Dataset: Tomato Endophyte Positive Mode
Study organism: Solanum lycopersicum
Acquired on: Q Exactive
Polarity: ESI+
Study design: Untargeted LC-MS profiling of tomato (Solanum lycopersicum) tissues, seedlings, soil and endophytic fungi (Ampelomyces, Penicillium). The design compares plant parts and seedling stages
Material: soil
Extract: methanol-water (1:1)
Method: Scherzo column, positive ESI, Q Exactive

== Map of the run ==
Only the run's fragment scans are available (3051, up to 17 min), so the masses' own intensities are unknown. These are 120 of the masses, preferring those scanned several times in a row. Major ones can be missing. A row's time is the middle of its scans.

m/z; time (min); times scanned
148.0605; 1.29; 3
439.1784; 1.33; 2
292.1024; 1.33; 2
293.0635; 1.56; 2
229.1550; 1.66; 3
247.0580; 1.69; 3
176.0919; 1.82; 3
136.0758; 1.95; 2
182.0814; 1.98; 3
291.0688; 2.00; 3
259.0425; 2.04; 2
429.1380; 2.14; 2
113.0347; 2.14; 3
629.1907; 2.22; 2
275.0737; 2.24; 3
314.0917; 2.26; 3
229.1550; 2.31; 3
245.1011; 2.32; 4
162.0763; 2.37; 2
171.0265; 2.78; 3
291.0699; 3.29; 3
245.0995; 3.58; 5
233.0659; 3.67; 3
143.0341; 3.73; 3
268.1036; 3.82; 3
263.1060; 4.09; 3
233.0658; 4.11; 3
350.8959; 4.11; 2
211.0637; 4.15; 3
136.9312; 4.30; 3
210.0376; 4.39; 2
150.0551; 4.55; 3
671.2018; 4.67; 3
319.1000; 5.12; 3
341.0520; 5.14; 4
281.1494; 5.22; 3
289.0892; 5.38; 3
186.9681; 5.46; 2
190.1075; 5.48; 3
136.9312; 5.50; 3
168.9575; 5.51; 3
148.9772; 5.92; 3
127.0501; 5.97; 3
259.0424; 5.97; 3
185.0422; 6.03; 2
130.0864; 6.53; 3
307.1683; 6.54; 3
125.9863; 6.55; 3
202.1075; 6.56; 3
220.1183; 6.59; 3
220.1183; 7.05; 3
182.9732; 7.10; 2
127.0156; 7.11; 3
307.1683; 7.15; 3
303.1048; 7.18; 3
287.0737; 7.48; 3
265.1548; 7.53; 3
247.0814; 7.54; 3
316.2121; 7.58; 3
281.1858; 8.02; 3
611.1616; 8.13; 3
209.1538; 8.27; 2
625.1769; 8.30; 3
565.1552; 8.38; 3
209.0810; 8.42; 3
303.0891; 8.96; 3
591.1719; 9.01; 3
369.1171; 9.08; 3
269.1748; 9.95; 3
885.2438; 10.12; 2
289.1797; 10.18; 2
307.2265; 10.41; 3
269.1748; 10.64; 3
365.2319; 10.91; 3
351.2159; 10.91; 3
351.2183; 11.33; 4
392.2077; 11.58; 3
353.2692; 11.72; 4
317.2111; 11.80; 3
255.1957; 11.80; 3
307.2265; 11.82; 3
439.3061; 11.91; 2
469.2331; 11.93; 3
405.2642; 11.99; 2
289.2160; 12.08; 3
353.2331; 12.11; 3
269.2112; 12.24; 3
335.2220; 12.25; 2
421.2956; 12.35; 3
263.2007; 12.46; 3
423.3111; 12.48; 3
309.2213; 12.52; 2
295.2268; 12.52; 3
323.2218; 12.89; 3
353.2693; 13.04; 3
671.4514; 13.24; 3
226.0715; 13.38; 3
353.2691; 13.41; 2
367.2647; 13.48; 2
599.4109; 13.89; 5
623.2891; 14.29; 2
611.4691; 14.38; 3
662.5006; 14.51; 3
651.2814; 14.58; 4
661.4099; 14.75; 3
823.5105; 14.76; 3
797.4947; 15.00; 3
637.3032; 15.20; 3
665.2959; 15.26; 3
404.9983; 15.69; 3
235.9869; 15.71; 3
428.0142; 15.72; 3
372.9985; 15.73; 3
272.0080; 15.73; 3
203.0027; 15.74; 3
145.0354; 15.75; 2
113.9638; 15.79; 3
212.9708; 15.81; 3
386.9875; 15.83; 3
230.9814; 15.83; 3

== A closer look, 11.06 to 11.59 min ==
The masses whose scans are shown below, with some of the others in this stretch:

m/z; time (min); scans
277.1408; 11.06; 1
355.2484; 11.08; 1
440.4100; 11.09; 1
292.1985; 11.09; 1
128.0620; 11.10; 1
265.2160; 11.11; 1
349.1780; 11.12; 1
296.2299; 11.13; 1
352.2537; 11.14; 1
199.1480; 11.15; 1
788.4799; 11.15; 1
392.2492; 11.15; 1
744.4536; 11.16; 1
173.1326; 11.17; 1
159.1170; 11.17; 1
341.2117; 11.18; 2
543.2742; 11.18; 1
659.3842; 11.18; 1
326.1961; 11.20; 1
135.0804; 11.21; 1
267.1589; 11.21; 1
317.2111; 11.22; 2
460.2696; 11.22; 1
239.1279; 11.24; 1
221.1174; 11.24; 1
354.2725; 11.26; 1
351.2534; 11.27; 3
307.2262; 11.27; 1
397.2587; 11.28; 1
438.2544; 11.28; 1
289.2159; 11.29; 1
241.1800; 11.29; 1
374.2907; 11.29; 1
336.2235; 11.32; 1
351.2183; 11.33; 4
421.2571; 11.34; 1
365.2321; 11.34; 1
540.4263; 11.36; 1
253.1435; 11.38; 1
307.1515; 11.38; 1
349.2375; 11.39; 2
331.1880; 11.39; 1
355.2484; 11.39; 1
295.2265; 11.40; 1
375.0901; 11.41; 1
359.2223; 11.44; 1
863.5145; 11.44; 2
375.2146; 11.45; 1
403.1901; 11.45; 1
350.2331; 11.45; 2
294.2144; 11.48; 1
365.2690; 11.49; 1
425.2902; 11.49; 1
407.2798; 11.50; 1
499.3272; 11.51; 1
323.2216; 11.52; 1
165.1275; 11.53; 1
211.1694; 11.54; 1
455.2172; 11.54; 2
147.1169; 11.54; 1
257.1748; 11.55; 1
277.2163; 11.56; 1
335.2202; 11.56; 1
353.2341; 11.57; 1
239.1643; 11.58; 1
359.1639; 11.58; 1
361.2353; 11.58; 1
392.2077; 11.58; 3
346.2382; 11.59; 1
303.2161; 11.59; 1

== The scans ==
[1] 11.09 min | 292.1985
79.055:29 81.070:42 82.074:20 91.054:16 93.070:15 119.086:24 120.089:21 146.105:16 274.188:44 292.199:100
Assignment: Composition C18H27O3+; not identified further. What was isolated is the M+1 isotope of that ion.

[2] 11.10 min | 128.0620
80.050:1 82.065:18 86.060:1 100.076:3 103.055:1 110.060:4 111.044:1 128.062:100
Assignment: Formula: undetermined. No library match.

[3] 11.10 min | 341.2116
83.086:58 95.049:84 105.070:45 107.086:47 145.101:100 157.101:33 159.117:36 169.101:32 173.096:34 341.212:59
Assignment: Composition C22H29O3+; not identified further.
Peaks:
- 341.212 = C22H29O3+ precursor
- 173.096 = C12H13O+ loss of C10H16O2
- 169.101 = C13H13+ loss of C9H16O3
- 159.117 = C12H15+ loss of C10H14O3
- 157.101 = C12H13+ loss of C10H16O3
- 145.101 = C11H13+ loss of C11H16O3
- 107.086 = C8H11+
- 105.070 = C8H9+
- 95.049 = C6H7O+
- 83.086 = C6H11+

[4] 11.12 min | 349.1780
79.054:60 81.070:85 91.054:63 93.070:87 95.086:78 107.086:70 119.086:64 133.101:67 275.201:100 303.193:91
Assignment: Likely formula C18H30O4 ([M+K]+, ion C18H30KO4+).
Peaks:
- 275.201 = C18H27O2+
- 133.101 = C10H13+
- 119.086 = C9H11+
- 107.086 = C8H11+
- 95.086 = C7H11+
- 93.070 = C7H9+
- 91.054 = C7H7+
- 81.070 = C6H9+
- 79.054 = C6H7+

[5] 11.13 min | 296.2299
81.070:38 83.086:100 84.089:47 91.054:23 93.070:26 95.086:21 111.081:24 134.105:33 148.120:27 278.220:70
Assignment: Composition C18H31O3+; not identified further. What was isolated is the M+1 isotope of that ion.

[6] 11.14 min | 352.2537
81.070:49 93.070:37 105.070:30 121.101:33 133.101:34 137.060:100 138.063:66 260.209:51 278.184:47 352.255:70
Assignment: Fragments with one fitting formula: 133.101 C10H13+, 121.101 C9H13+, 105.070 C8H9+, 93.070 C7H9+, 81.070 C6H9+. Formula: undetermined. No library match.

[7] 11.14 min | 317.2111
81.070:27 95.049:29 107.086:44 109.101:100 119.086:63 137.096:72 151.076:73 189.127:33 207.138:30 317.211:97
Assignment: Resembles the [M+H-H2O]+ spectrum of FA 18:4+1O (CCC=CCC1C(=O)C=CC1CCCCCCCC(=O)O, m/z 275.2006); the precursor differs by +C2H2O. That gives C20H29O3+. Treat the relationship as a lead only.
Peaks:
- 317.211 = C20H29O3+ precursor
- 207.138 = C13H19O2+ loss of C7H10O
- 189.127 = C13H17O+ loss of C7H12O2
- 151.076 = C9H11O2+ loss of C11H18O
- 137.096 = C9H13O+ loss of C11H16O2
- 119.086 = C9H11+ loss of C11H18O3
- 109.101 = C8H13+
- 107.086 = C8H11+
- 95.049 = C6H7O+
- 81.070 = C6H9+

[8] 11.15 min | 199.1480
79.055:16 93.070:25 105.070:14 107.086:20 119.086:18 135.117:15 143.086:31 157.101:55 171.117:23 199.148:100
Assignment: Composition C15H19+; not identified further.
Peaks:
- 199.148 = C15H19+ precursor
- 171.117 = C13H15+ loss of C2H4
- 157.101 = C12H13+ loss of C3H6
- 143.086 = C11H11+ loss of C4H8
- 135.117 = C10H15+ loss of C5H4
- 119.086 = C9H11+ loss of C6H8
- 107.086 = C8H11+ loss of C7H8
- 105.070 = C8H9+ loss of C7H10
- 93.070 = C7H9+ loss of C8H10
- 79.055 = C6H7+ loss of C9H12

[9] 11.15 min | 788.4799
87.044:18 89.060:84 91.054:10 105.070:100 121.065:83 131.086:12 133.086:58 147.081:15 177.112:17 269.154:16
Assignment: Likely formula C40H66O14 ([M+NH4]+, ion C40H70NO14+).
Peaks:
- 269.154 = C18H21O2+
- 177.112 = C8H17O4+
- 147.081 = C10H11O+
- 133.086 = C6H13O3+
- 131.086 = C10H11+
- 121.065 = C8H9O+
- 105.070 = C8H9+
- 91.054 = C7H7+
- 89.060 = C4H9O2+
- 87.044 = C4H7O2+

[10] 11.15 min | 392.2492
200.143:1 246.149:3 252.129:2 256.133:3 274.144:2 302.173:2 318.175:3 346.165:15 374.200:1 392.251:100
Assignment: Ion formula probably C21H36NaO5+. What was isolated is the M+1 isotope of that ion.

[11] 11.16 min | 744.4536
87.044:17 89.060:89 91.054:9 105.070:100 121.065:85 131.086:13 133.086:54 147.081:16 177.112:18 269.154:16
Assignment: Likely formula C38H62O13 ([M+NH4]+, ion C38H66NO13+).
Peaks:
- 269.154 = C18H21O2+
- 177.112 = C8H17O4+
- 147.081 = C10H11O+
- 133.086 = C6H13O3+
- 131.086 = C10H11+
- 121.065 = C8H9O+
- 105.070 = C8H9+
- 91.054 = C7H7+
- 89.060 = C4H9O2+
- 87.044 = C4H7O2+

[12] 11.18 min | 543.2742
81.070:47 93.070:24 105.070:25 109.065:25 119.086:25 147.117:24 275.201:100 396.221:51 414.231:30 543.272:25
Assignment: Mass differences fit C5H7NO3 to 414.231. Formula candidates: C26H43N2O8S+ 0.70. Assuming C26H43N2O8S+: fragments: 414.231 C21H36NO5S+, 396.221 C21H34NO4S+, 275.201 C18H27O2+, 147.117 C11H15+, 119.086 C9H11+, 109.065 C7H9O+, 105.070 C8H9+, 93.070 C7H9+, 81.070 C6H9+. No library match.

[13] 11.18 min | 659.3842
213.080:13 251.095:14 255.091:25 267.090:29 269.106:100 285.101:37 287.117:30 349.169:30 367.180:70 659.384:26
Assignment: Formula candidates: C34H61O8P2+ 0.26. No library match.

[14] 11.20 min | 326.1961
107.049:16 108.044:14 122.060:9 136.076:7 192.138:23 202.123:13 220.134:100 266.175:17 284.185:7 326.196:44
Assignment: Ion formula probably C17H28NO5+.
Peaks:
- 326.196 = C17H28NO5+ precursor
- 284.185 = C15H26NO4+ loss of C2H2O
- 266.175 = C15H24NO3+ loss of C2H4O2
- 220.134 = C13H18NO2+ loss of C4H10O3
- 192.138 = C12H18NO+ loss of C5H10O4
- 136.076 = C8H10NO+ loss of C9H18O4
- 122.060 = C7H8NO+
- 108.044 = C6H6NO+
- 107.049 = C7H7O+

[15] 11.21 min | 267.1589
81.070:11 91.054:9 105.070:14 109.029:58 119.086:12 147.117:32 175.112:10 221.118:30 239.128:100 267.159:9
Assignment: Likely formula C15H22O4 ([M+H]+, ion C15H23O4+).
Structure candidates for C15H22O4 [M+H]+, most likely first:
- 0.15 CCOC(=O)CCCCCCCc1ccc(C=O)o1 (in silico)
- 0.85 not listed
Peaks:
- 267.159 = C15H23O4+ precursor
- 239.128 = C13H19O4+ loss of C2H4
- 221.118 = C13H17O3+ loss of C2H6O
- 175.112 = C12H15O+ loss of C3H8O3
- 147.117 = C11H15+ loss of C4H8O4
- 119.086 = C9H11+ loss of C6H12O4
- 109.029 = C6H5O2+ loss of C9H18O2
- 105.070 = C8H9+ loss of C7H14O4
- 91.054 = C7H7+ loss of C8H16O4
- 81.070 = C6H9+ loss of C9H14O4

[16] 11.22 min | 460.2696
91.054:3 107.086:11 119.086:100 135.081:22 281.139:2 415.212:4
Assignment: Formula only (level 4): ion C26H38NO6+; adduct uncertain.
Peaks:
- 415.212 = C24H31O6+ loss of C2H7N
- 135.081 = C9H11O+
- 119.086 = C9H11+
- 107.086 = C8H11+

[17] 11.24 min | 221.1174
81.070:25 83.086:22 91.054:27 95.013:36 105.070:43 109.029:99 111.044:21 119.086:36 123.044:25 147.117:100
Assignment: Composition C13H17O3+; not identified further.
Peaks:
- 147.117 = C11H15+ loss of C2H2O3
- 123.044 = C7H7O2+ loss of C6H10O
- 119.086 = C9H11+ loss of C4H6O3
- 111.044 = C6H7O2+ loss of C7H10O
- 109.029 = C6H5O2+ loss of C7H12O
- 105.070 = C8H9+ loss of C5H8O3
- 95.013 = C5H3O2+ loss of C8H14O
- 91.054 = C7H7+ loss of C6H10O3
- 83.086 = C6H11+ loss of C7H6O3
- 81.070 = C6H9+ loss of C7H8O3

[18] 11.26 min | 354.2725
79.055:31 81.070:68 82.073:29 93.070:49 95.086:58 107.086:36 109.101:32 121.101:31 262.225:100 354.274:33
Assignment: Composition C21H37O4+; not identified further. What was isolated is the M+1 isotope of that ion.

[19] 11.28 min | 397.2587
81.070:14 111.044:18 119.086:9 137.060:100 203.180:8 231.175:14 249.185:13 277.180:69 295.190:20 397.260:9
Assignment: Composition C22H37O6+; not identified further.
Peaks:
- 397.260 = C22H37O6+ precursor
- 295.190 = C17H27O4+ loss of C5H10O2
- 277.180 = C17H25O3+ loss of C5H12O3
- 249.185 = C16H25O2+ loss of C6H12O4
- 231.175 = C16H23O+ loss of C6H14O5
- 203.180 = C15H23+ loss of C7H14O6
- 137.060 = C8H9O2+
- 119.086 = C9H11+
- 111.044 = C6H7O2+
- 81.070 = C6H9+

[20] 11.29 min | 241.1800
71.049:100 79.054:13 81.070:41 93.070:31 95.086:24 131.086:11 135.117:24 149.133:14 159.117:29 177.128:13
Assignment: Likely formula C14H24O3 ([M+H]+, ion C14H25O3+).
Structure candidates for C14H24O3 [M+H]+, most likely first:
- 0.21 methyl 12-methoxydodeca-9,11-dienoate, COC=CC=CCCCCCCCC(=O)OC
- 0.79 not listed
Peaks:
- 177.128 = C12H17O+
- 159.117 = C12H15+
- 149.133 = C11H17+ loss of C3H8O3
- 135.117 = C10H15+ loss of C4H10O3
- 131.086 = C10H11+
- 95.086 = C7H11+ loss of C7H14O3
- 93.070 = C7H9+ loss of C7H16O3
- 81.070 = C6H9+ loss of C8H16O3
- 79.054 = C6H7+ loss of C8H18O3
- 71.049 = C4H7O+ loss of C10H18O2

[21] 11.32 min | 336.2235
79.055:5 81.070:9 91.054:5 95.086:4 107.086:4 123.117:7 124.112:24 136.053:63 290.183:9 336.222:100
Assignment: Ion formula probably C18H32NaO4+. What was isolated is the M+1 isotope of that ion.

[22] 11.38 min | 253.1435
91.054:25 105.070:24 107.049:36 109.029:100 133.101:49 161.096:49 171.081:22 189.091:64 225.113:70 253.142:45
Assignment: Likely formula C14H20O4 ([M+H]+, ion C14H21O4+).
Structure candidates for C14H20O4 [M+H]+, most likely first:
- 0.08 ethyl 7-(3,5-dioxocyclopenten-1-yl)heptanoate, CCOC(=O)CCCCCCC1=CC(=O)CC1=O
- 0.08 CCOC(=O)CCCCCCC1C(=O)C=CC1=O (in silico)
- 0.84 not listed
Peaks:
- 253.142 = C14H21O4+ precursor
- 225.113 = C12H17O4+ loss of C2H4
- 189.091 = C12H13O2+
- 171.081 = C12H11O+
- 161.096 = C11H13O+ loss of C3H8O3
- 133.101 = C10H13+ loss of C4H8O4
- 109.029 = C6H5O2+ loss of C8H16O2
- 107.049 = C7H7O+ loss of C7H14O3
- 105.070 = C8H9+ loss of C6H12O4
- 91.054 = C7H7+ loss of C7H14O4

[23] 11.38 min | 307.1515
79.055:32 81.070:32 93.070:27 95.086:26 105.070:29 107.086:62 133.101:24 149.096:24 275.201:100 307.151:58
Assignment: Composition C15H24NaO5+; not identified further. Another ion of the same compound would help confirm this.
Peaks:
- 307.151 = C15H24NaO5+ precursor
- 149.096 = C10H13O+ loss of C5H11NaO4
- 133.101 = C10H13+ loss of C5H11NaO5
- 107.086 = C8H11+
- 105.070 = C8H9+
- 95.086 = C7H11+
- 93.070 = C7H9+
- 81.070 = C6H9+
- 79.055 = C6H7+

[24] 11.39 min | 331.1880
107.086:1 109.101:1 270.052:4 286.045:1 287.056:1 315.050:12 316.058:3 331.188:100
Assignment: Ion formula probably C18H28NaO4+. This scan alone may not settle the call.

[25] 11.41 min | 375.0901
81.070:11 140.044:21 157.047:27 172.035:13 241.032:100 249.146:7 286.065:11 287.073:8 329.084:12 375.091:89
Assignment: Likely formula C13H20O11 ([M+Na]+, ion C13H20NaO11+).
Peaks:
- 375.091 = C13H20NaO11+ precursor
- 329.084 = C12H18NaO9+ loss of CH2O2
- 287.073 = C10H16NaO8+ loss of C3H4O3
- 241.032 = C8H10NaO7+ loss of C5H10O4
- 157.047 = C5H10NaO4+
- 81.070 = C6H9+

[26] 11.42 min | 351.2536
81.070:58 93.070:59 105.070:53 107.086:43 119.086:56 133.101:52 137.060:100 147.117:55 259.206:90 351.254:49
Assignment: Tentatively the lipid MG 18:4 (C21H34O4, [M+H]+).
Peaks:
- 351.254 = C21H35O4+ precursor
- 259.206 = C18H27O+ loss of C3H8O3
- 147.117 = C11H15+
- 137.060 = C8H9O2+
- 133.101 = C10H13+
- 119.086 = C9H11+
- 107.086 = C8H11+
- 105.070 = C8H9+
- 93.070 = C7H9+
- 81.070 = C6H9+

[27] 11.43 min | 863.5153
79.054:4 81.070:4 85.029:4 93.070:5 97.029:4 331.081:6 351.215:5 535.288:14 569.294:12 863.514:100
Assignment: Fragments with one fitting formula: 97.029 C5H5O2+, 93.070 C7H9+, 85.029 C4H5O2+, 81.070 C6H9+, 79.054 C6H7+. Formula: undetermined. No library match.

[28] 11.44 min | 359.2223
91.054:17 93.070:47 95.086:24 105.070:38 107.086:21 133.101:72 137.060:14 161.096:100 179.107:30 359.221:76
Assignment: Likely formula C22H30O4 ([M+H]+, ion C22H31O4+).
Structure candidates for C22H30O4 [M+H]+, most likely first:
- 0.17 Canrenoic acid, CC12CCC(=O)C=C1C=CC1C2CCC2(C)C1CCC2(O)CCC(=O)O
- 0.06 CC1C=C(CC=CCCCCCCC=CCC2=CC(C)OC2=O)C(=O)O1
- 0.05 Indoxamycin D, CC=C(CO)C1OC2C(C)=CC(C)(C=CC(=O)O)C3C(C)=CC1(C)C23C
- 0.05 Indoxamycin E, CC(=CCO)C1OC2C(C)=CC(C)(C=CC(=O)O)C3C(C)=CC1(C)C23C
- 0.67 not listed
Peaks:
- 359.221 = C22H31O4+ precursor
- 179.107 = C11H15O2+ loss of C11H16O2
- 161.096 = C11H13O+ loss of C11H18O3
- 137.060 = C8H9O2+
- 133.101 = C10H13+
- 107.086 = C8H11+
- 105.070 = C8H9+
- 95.086 = C7H11+
- 93.070 = C7H9+
- 91.054 = C7H7+

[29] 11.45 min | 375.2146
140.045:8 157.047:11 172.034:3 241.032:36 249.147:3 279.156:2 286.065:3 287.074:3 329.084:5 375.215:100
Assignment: Likely formula C20H32O5 ([M+Na]+, ion C20H32NaO5+).

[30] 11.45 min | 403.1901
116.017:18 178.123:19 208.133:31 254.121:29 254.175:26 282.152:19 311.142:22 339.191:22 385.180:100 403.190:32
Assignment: Likely formula C18H30N2O6S ([M+H]+, ion C18H31N2O6S+).
Peaks:
- 403.190 = C18H31N2O6S+ precursor
- 385.180 = C18H29N2O5S+ loss of H2O
- 339.191 = C17H27N2O5+ loss of CH4OS
- 311.142 = C15H23N2O3S+ loss of C3H8O3
- 282.152 = C15H24NO2S+ loss of C3H7NO4
- 254.175 = C14H24NO3+ loss of C4H7NO3S
- 254.121 = C13H20NO2S+ loss of C5H11NO4
- 208.133 = C12H18NO2+ loss of C6H13NO4S
- 178.123 = C11H16NO+
- 116.017 = C4H6NOS+

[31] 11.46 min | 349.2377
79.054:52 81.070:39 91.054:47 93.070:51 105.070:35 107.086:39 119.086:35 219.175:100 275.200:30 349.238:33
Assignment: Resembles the [M+H]+ spectrum of FA 18:4;O (m/z 293.2111); the precursor differs by +C3H4O. That gives C21H32O4 ([M+H]+). Treat the relationship as a lead only.
Peaks:
- 349.238 = C21H33O4+ precursor
- 275.200 = C18H27O2+ loss of C3H6O2
- 119.086 = C9H11+
- 107.086 = C8H11+
- 105.070 = C8H9+
- 93.070 = C7H9+
- 91.054 = C7H7+
- 81.070 = C6H9+
- 79.054 = C6H7+

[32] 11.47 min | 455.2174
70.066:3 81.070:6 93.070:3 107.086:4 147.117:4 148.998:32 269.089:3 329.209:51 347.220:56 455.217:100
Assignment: Fragments with one fitting formula: 147.117 C11H15+, 107.086 C8H11+, 93.070 C7H9+, 81.070 C6H9+, 70.066 C4H8N+. Formula candidates: C21H37NaO7P+ 0.20. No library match.

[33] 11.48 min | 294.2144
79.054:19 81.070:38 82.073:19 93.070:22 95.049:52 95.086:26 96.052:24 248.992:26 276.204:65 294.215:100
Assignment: Composition C18H29O3+; not identified further. What was isolated is the M+1 isotope of that ion.

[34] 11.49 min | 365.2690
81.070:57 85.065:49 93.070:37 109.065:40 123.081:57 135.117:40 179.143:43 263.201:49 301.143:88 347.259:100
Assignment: Likely formula C22H36O4 ([M+H]+, ion C22H37O4+).
Peaks:
- 347.259 = C22H35O3+ loss of H2O
- 263.201 = C17H27O2+ loss of C5H10O2
- 179.143 = C12H19O+ loss of C10H18O3
- 135.117 = C10H15+
- 123.081 = C8H11O+
- 109.065 = C7H9O+
- 93.070 = C7H9+
- 85.065 = C5H9O+
- 81.070 = C6H9+

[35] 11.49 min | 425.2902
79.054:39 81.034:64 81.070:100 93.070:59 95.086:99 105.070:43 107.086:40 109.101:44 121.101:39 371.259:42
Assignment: Composition C24H41O6+; not identified further.
Peaks:
- 371.259 = C24H35O3+ loss of 3 H2O
- 121.101 = C9H13+
- 109.101 = C8H13+
- 107.086 = C8H11+
- 105.070 = C8H9+
- 95.086 = C7H11+
- 93.070 = C7H9+
- 81.070 = C6H9+
- 81.034 = C5H5O+
- 79.054 = C6H7+

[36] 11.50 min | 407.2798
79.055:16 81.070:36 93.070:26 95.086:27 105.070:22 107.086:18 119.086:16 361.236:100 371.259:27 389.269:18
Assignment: Composition C24H39O5+; not identified further.
Peaks:
- 389.269 = C24H37O4+ loss of H2O
- 371.259 = C24H35O3+ loss of 2 H2O
- 119.086 = C9H11+
- 107.086 = C8H11+
- 105.070 = C8H9+
- 95.086 = C7H11+
- 93.070 = C7H9+
- 81.070 = C6H9+
- 79.055 = C6H7+

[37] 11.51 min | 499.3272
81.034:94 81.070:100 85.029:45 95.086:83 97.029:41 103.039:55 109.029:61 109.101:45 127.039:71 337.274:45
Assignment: Mass differences fit C6H10O5 to 337.274. Fragments with one fitting formula: 127.039 C6H7O3+, 109.101 C8H13+, 109.029 C6H5O2+, 103.039 C4H7O3+, 97.029 C5H5O2+, 95.086 C7H11+, 85.029 C4H5O2+, 81.070 C6H9+, 81.034 C5H5O+. Formula: undetermined. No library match.

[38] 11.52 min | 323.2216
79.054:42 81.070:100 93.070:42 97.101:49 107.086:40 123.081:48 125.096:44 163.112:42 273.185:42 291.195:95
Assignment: Tentatively the lipid FA 18:4;O2 methyl ester (C19H30O4, [M+H]+).
Peaks:
- 291.195 = C18H27O3+ loss of CH4O
- 273.185 = C18H25O2+
- 163.112 = C11H15O+ loss of C8H16O3
- 125.096 = C8H13O+ loss of C11H18O3
- 123.081 = C8H11O+
- 107.086 = C8H11+
- 97.101 = C7H13+
- 93.070 = C7H9+
- 81.070 = C6H9+
- 79.054 = C6H7+

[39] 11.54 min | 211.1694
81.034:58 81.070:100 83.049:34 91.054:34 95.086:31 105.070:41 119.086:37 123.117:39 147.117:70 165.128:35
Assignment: Likely formula C13H22O2 ([M+H]+, ion C13H23O2+).
Peaks:
- 165.128 = C11H17O+ loss of C2H6O
- 147.117 = C11H15+
- 123.117 = C9H15+ loss of C4H8O2
- 105.070 = C8H9+
- 95.086 = C7H11+ loss of C6H12O2
- 91.054 = C7H7+
- 83.049 = C5H7O+ loss of C8H16O
- 81.070 = C6H9+ loss of C7H14O2
- 81.034 = C5H5O+ loss of C8H18O

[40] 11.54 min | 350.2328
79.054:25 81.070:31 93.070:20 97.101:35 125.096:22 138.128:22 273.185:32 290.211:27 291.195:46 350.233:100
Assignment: Composition C20H32NO4+; not identified further.
Peaks:
- 350.233 = C20H32NO4+ precursor
- 291.195 = C18H27O3+ loss of C2H5NO
- 290.211 = C18H28NO2+ loss of C2H4O2
- 273.185 = C18H25O2+ loss of C2H7NO2
- 138.128 = C9H16N+
- 125.096 = C8H13O+
- 97.101 = C7H13+
- 93.070 = C7H9+
- 81.070 = C6H9+
- 79.054 = C6H7+

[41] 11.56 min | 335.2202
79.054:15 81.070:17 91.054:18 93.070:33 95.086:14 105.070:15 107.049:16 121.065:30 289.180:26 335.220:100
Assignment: [M+H]+ of C20H30O4. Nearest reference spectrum 7-hydroxy-1,4a-dimethyl-9-oxo-7-propan-2-yl-2,3,4,4b,5,6,10,10a-octahydrophenanthrene-1-carboxylic acid, CC(C)C1(O)C=C2C(=O)CC3C(C)(C(=O)O)CCCC3(C)C2CC1; the fit is partial, so an isomer is as likely.
Peaks:
- 335.220 = C20H31O4+ precursor
- 121.065 = C8H9O+
- 107.049 = C7H7O+
- 105.070 = C8H9+
- 95.086 = C7H11+
- 93.070 = C7H9+
- 91.054 = C7H7+
- 81.070 = C6H9+
- 79.054 = C6H7+

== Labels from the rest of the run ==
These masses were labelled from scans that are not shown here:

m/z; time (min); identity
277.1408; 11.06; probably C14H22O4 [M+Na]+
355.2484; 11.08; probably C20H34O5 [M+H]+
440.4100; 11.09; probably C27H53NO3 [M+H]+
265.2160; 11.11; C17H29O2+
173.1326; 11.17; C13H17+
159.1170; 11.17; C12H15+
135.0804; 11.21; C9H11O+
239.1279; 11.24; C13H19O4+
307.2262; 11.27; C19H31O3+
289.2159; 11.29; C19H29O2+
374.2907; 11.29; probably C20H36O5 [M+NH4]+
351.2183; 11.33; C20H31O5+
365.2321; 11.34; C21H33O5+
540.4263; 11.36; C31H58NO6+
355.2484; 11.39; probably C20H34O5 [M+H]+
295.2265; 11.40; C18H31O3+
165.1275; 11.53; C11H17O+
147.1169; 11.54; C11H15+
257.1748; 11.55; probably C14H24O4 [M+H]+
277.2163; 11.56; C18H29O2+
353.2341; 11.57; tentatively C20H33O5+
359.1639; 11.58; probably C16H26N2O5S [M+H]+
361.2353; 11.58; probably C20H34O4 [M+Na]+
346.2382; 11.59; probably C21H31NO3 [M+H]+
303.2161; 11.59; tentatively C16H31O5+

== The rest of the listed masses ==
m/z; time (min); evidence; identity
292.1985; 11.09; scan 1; perhaps an isotope peak of C18H27O3+
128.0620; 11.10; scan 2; unlabelled
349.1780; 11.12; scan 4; probably C18H30O4 [M+K]+
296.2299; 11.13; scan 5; perhaps an isotope peak of C18H31O3+
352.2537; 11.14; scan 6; unlabelled
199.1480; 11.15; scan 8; C15H19+
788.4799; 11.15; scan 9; probably C40H66O14 [M+NH4]+
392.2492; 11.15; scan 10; perhaps an isotope peak of C21H36NaO5+
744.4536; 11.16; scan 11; probably C38H62O13 [M+NH4]+
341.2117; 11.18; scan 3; C22H29O3+
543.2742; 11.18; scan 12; unlabelled
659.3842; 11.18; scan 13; unlabelled
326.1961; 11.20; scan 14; tentatively C17H28NO5+
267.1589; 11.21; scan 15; probably C15H22O4 [M+H]+
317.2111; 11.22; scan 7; C20H29O3+
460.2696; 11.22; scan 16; C26H38NO6+
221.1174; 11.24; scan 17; C13H17O3+
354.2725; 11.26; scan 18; perhaps an isotope peak of C21H37O4+
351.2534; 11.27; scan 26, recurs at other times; tentatively MG 18:4, C21H34O4 [M+H]+ (perhaps background, or a peak's tail)
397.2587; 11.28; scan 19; C22H37O6+
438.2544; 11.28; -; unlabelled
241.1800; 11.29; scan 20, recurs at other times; probably C14H24O3 [M+H]+ (perhaps background, or a peak's tail)
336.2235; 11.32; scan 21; perhaps an isotope peak of C18H32NaO4+
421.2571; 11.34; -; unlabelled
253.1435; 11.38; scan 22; probably C14H20O4 [M+H]+
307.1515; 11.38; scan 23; probably C15H24NaO5+
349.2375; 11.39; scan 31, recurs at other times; probably C21H32O4 [M+H]+ (perhaps background, or a peak's tail)
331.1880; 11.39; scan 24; tentatively C18H28NaO4+
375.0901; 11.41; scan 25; probably C13H20O11 [M+Na]+
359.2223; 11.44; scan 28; probably C22H30O4 [M+H]+
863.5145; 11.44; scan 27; unlabelled
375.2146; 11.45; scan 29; probably C20H32O5 [M+Na]+
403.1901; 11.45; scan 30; probably C18H30N2O6S [M+H]+
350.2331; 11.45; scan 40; C20H32NO4+
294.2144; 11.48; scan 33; perhaps an isotope peak of C18H29O3+
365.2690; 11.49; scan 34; probably C22H36O4 [M+H]+
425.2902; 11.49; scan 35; C24H41O6+
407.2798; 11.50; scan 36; C24H39O5+
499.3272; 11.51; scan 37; unlabelled
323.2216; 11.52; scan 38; tentatively FA 18:4;O2 methyl ester, C19H30O4 [M+H]+
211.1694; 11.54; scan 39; probably C13H22O2 [M+H]+
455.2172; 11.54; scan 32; unlabelled
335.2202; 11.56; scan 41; tentatively 7-hydroxy-1,4a-dimethyl-9-oxo-7-propan-2-yl-2,3,4,4b,5,6,10,10a-octahydrophenanthrene-1-carboxylic acid or an isomer, C20H30O4 [M+H]+
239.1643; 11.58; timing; probably [M+H-H2O]+ of the molecule that gives 257.1748 (C14H24O4)
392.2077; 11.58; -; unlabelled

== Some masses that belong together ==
- At 11.55 min, 2 masses probably come from one molecule, C14H24O4: 257.1748 [M+H]+ and 239.1643 [M+H-H2O]+.